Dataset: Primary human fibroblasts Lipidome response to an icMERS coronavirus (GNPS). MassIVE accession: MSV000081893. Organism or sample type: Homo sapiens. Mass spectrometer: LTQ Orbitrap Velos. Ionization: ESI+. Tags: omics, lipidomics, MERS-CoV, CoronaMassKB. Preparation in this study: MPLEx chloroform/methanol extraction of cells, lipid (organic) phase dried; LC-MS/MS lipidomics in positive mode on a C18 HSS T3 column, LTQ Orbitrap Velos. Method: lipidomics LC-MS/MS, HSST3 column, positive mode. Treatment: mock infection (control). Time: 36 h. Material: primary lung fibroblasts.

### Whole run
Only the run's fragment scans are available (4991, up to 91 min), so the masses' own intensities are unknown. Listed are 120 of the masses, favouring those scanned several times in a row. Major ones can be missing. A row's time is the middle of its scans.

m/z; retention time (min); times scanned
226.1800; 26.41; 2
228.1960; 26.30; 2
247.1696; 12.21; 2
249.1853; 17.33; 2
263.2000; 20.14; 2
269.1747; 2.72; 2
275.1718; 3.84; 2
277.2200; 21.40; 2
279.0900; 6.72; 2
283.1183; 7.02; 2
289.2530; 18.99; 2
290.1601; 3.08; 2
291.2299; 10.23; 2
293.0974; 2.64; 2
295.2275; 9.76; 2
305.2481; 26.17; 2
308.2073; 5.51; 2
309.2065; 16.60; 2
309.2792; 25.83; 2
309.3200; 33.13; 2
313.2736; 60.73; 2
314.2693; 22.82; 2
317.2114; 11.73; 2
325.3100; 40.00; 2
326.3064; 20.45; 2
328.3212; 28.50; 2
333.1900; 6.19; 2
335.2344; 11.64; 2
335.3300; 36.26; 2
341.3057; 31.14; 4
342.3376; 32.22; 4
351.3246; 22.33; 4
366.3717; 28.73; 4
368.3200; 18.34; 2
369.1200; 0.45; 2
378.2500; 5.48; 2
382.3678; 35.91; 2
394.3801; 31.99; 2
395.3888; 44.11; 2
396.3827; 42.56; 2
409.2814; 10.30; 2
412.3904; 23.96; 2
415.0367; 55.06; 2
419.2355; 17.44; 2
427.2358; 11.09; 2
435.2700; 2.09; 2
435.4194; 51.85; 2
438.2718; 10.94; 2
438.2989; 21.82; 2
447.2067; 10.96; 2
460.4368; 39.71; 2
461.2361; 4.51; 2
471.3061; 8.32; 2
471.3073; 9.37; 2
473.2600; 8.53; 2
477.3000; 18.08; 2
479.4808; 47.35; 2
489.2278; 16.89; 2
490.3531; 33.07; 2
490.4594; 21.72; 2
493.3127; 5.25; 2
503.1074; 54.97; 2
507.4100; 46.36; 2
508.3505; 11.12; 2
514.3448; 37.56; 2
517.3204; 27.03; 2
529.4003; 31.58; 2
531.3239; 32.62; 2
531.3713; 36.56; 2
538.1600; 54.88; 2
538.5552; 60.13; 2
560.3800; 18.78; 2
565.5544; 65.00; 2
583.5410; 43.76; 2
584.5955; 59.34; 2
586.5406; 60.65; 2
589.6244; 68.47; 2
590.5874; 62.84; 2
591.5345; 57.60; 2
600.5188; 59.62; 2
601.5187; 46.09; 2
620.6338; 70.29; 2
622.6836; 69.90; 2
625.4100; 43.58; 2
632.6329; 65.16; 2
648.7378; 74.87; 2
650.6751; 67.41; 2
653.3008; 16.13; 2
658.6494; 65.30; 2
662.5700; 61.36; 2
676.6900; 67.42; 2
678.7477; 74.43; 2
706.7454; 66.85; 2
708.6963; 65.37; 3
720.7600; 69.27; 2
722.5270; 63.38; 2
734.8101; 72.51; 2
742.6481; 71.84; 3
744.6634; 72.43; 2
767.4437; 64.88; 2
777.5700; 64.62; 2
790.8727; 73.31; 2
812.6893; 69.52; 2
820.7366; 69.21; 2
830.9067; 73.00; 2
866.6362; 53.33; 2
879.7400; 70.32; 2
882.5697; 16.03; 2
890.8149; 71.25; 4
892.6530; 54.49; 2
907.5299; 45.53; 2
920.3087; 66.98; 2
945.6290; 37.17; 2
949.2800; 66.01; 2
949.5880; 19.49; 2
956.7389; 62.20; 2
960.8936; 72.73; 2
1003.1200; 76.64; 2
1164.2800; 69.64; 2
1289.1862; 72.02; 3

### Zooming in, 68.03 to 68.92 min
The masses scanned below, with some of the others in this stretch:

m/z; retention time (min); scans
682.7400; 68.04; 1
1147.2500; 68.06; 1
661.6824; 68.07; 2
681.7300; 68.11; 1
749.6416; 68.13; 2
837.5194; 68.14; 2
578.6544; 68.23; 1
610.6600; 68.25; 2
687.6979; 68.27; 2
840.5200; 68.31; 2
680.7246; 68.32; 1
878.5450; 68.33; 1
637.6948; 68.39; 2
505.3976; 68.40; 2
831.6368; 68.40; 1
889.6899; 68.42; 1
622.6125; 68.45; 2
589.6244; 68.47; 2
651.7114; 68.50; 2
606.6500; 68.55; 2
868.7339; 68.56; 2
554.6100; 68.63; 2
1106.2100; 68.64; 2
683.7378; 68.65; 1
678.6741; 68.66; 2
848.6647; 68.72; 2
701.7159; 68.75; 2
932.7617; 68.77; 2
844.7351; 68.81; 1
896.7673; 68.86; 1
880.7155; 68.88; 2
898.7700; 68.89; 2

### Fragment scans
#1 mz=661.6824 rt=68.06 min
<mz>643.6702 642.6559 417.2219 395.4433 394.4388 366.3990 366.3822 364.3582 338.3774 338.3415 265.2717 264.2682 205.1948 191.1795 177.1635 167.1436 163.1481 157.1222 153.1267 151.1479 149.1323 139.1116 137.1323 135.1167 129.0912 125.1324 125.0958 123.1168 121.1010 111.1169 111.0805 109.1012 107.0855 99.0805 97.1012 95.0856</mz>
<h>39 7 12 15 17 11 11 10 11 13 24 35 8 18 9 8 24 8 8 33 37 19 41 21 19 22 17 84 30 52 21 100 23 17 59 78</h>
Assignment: Neutral losses: H2O to 643.6702. Small ions: 123.1168 C9H15+, 111.1169 C8H15+, 109.1012 C8H13+, 97.1012 C7H13+, 95.0856 C7H11+. Candidate ion formulas, none certain: C45H89O2+ 0.82. If right, neutral C45H88O2, [M+H]+. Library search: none.

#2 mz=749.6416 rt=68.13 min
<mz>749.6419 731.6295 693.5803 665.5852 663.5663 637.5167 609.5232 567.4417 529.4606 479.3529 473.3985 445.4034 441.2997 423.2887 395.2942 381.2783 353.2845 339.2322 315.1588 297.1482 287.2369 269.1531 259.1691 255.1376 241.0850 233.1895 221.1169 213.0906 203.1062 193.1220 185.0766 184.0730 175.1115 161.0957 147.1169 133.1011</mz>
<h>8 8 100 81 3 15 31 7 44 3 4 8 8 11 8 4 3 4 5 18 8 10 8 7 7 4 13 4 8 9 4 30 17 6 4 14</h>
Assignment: Neutral losses: C4H8 to 693.5803. Candidate ion formulas, none certain: C50H85O4+ 0.58. If right, neutral C50H84O4, [M+H]+. Assuming C50H85O4+: assigned product ions: 693.5803 C46H77O4+, 665.5852 C45H77O3+, 529.4606 C35H61O3+. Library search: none.

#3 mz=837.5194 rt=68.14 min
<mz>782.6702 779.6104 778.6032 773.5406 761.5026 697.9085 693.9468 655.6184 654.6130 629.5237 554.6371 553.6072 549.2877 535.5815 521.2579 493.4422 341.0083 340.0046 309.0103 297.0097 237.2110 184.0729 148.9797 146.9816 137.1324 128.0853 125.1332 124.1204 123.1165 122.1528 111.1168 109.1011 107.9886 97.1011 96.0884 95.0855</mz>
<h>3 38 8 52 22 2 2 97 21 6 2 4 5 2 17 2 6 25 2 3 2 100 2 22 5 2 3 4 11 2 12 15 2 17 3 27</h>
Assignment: Small ions: 123.1165 C9H15+, 111.1168 C8H15+, 109.1011 C8H13+, 97.1011 C7H13+, 95.0855 C7H11+. No confident formula. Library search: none.

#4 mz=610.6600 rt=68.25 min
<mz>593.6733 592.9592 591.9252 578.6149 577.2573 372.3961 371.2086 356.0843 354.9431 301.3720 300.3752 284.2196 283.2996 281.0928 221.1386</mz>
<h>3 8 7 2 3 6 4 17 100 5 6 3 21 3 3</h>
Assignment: Reads as siloxane background ion. This scan alone may not settle the call.

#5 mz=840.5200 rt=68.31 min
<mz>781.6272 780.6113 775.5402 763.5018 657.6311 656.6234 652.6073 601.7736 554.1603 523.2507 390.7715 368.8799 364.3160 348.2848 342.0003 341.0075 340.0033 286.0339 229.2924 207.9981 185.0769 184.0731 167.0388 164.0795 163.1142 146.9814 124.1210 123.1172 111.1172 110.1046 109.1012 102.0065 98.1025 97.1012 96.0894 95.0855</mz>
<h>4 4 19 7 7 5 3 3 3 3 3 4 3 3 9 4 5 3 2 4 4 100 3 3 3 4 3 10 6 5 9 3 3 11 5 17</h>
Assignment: Small ions: 123.1172 C9H15+, 111.1172 C8H15+, 109.1012 C8H13+, 97.1012 C7H13+, 95.0855 C7H11+. No confident formula. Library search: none.

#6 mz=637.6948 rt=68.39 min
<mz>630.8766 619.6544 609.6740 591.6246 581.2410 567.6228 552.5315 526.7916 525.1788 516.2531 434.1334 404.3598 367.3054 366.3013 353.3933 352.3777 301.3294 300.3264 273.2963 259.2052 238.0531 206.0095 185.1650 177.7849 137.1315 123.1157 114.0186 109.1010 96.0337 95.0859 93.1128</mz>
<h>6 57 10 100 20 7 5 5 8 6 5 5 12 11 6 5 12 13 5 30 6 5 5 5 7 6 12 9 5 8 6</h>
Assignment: Small ions: 114.0186 C4H4NO3+, 109.1010 C8H13+, 95.0859 C7H11+. No confident formula. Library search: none.

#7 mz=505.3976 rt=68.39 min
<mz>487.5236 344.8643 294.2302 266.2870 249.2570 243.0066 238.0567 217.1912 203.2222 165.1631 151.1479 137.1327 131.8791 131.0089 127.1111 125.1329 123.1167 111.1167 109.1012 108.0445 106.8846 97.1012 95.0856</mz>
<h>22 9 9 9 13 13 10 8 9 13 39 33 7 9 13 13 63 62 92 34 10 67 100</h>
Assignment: Small ions: 123.1167 C9H15+, 111.1167 C8H15+, 109.1012 C8H13+, 97.1012 C7H13+, 95.0856 C7H11+. Candidate ion formulas, none certain: C30H53N2O4+ 0.17. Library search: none.

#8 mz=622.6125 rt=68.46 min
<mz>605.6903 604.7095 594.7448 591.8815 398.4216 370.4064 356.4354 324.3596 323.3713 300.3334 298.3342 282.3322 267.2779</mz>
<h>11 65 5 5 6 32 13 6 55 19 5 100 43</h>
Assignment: Best ion formula, uncertain: C40H80NO3+. This scan alone may not settle the call.

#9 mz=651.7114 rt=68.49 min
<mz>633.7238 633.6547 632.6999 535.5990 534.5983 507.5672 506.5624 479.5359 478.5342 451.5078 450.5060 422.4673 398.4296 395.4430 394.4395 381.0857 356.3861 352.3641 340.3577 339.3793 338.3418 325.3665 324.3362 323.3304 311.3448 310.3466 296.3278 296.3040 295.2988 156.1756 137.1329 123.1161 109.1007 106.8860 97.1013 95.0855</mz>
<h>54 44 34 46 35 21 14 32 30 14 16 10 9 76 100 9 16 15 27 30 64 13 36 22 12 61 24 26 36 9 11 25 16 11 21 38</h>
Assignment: Small ions: 156.1756 C10H22N+, 137.1329 C10H17+, 109.1007 C8H13+, 97.1013 C7H13+, 95.0855 C7H11+. No confident formula. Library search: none.

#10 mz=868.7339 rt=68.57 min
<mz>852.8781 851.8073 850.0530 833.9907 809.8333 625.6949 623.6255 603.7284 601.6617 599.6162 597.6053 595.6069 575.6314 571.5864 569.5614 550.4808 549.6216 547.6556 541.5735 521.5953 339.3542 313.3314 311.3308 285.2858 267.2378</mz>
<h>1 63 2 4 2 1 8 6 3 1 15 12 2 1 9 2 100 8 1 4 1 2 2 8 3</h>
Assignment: Best ion formula, uncertain: C55H98NO6+. This scan alone may not settle the call.

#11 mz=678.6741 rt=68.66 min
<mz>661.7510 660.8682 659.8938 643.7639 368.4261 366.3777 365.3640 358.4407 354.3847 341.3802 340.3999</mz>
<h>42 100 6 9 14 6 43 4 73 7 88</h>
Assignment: Best ion formula, uncertain: C44H88NO3+. This scan alone may not settle the call.

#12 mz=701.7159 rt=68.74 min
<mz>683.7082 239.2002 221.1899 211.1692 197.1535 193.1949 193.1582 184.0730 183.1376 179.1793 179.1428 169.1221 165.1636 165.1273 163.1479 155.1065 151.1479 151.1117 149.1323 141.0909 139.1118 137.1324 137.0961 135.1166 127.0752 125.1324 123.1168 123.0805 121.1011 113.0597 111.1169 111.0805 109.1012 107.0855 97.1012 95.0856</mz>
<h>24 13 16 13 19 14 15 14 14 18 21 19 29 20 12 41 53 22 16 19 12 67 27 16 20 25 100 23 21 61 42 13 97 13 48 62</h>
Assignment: Peaks explained: 151.1479 C11H19+, 137.1324 C10H17+, 123.1168 C9H15+, 113.0597 C6H9O2+, 109.1012 C8H13+, 95.0856 C7H11+. The ion is best explained as C48H93O2+.

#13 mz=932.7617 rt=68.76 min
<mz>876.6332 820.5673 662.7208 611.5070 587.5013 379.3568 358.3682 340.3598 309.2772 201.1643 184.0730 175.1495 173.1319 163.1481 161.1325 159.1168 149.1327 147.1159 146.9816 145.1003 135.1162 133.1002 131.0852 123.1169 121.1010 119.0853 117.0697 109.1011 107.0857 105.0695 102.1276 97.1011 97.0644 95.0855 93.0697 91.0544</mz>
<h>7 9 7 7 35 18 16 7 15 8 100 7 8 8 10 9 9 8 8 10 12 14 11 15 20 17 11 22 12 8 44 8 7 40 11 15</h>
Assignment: Small ions: 121.1010 C9H13+, 119.0853 C9H11+, 109.1011 C8H13+, 102.1276 C6H16N+, 95.0855 C7H11+. No confident formula. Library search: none.

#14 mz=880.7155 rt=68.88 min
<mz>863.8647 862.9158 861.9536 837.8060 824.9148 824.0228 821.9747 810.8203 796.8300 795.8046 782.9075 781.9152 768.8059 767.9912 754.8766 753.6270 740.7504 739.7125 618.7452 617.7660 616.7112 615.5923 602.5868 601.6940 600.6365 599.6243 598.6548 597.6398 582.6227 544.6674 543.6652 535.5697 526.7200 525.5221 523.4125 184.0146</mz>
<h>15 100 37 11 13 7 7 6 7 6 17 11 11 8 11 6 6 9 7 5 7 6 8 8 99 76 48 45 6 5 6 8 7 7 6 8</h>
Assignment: Ion formula C52H99NO7P+; adduct and structure open. This scan alone may not settle the call.

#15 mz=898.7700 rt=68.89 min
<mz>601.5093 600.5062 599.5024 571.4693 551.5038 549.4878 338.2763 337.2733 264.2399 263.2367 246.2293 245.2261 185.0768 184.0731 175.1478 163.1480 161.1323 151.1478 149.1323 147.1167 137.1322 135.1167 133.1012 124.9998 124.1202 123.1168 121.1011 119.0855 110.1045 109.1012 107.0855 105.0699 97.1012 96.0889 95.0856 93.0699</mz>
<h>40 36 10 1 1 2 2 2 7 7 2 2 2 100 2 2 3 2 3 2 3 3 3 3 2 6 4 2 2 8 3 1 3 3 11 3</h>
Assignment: Small ions: 123.1168 C9H15+, 109.1012 C8H13+, 95.0856 C7H11+. No confident formula. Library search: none.

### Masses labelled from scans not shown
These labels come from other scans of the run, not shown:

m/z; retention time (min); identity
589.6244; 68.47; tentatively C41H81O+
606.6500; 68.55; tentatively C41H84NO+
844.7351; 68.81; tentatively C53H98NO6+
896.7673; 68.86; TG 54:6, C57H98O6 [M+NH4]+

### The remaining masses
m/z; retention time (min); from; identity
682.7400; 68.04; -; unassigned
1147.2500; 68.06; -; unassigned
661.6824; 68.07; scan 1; unassigned
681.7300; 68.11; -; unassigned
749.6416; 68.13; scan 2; unassigned
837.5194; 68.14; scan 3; unassigned
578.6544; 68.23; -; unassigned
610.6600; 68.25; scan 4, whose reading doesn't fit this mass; unassigned
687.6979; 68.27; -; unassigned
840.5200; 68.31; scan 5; unassigned
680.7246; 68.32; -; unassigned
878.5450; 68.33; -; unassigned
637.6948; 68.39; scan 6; unassigned
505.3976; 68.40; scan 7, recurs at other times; unassigned (perhaps background, or a peak's tail)
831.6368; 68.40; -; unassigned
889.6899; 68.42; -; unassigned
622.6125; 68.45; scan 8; tentatively C40H80NO3+
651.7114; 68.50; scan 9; unassigned
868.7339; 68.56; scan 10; tentatively C55H98NO6+
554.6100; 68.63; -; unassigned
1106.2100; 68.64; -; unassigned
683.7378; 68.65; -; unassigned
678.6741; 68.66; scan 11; tentatively C44H88NO3+
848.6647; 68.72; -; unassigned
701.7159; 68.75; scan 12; C48H93O2+
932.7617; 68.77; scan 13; unassigned
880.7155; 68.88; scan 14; probably C52H99NO7P+
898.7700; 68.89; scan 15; unassigned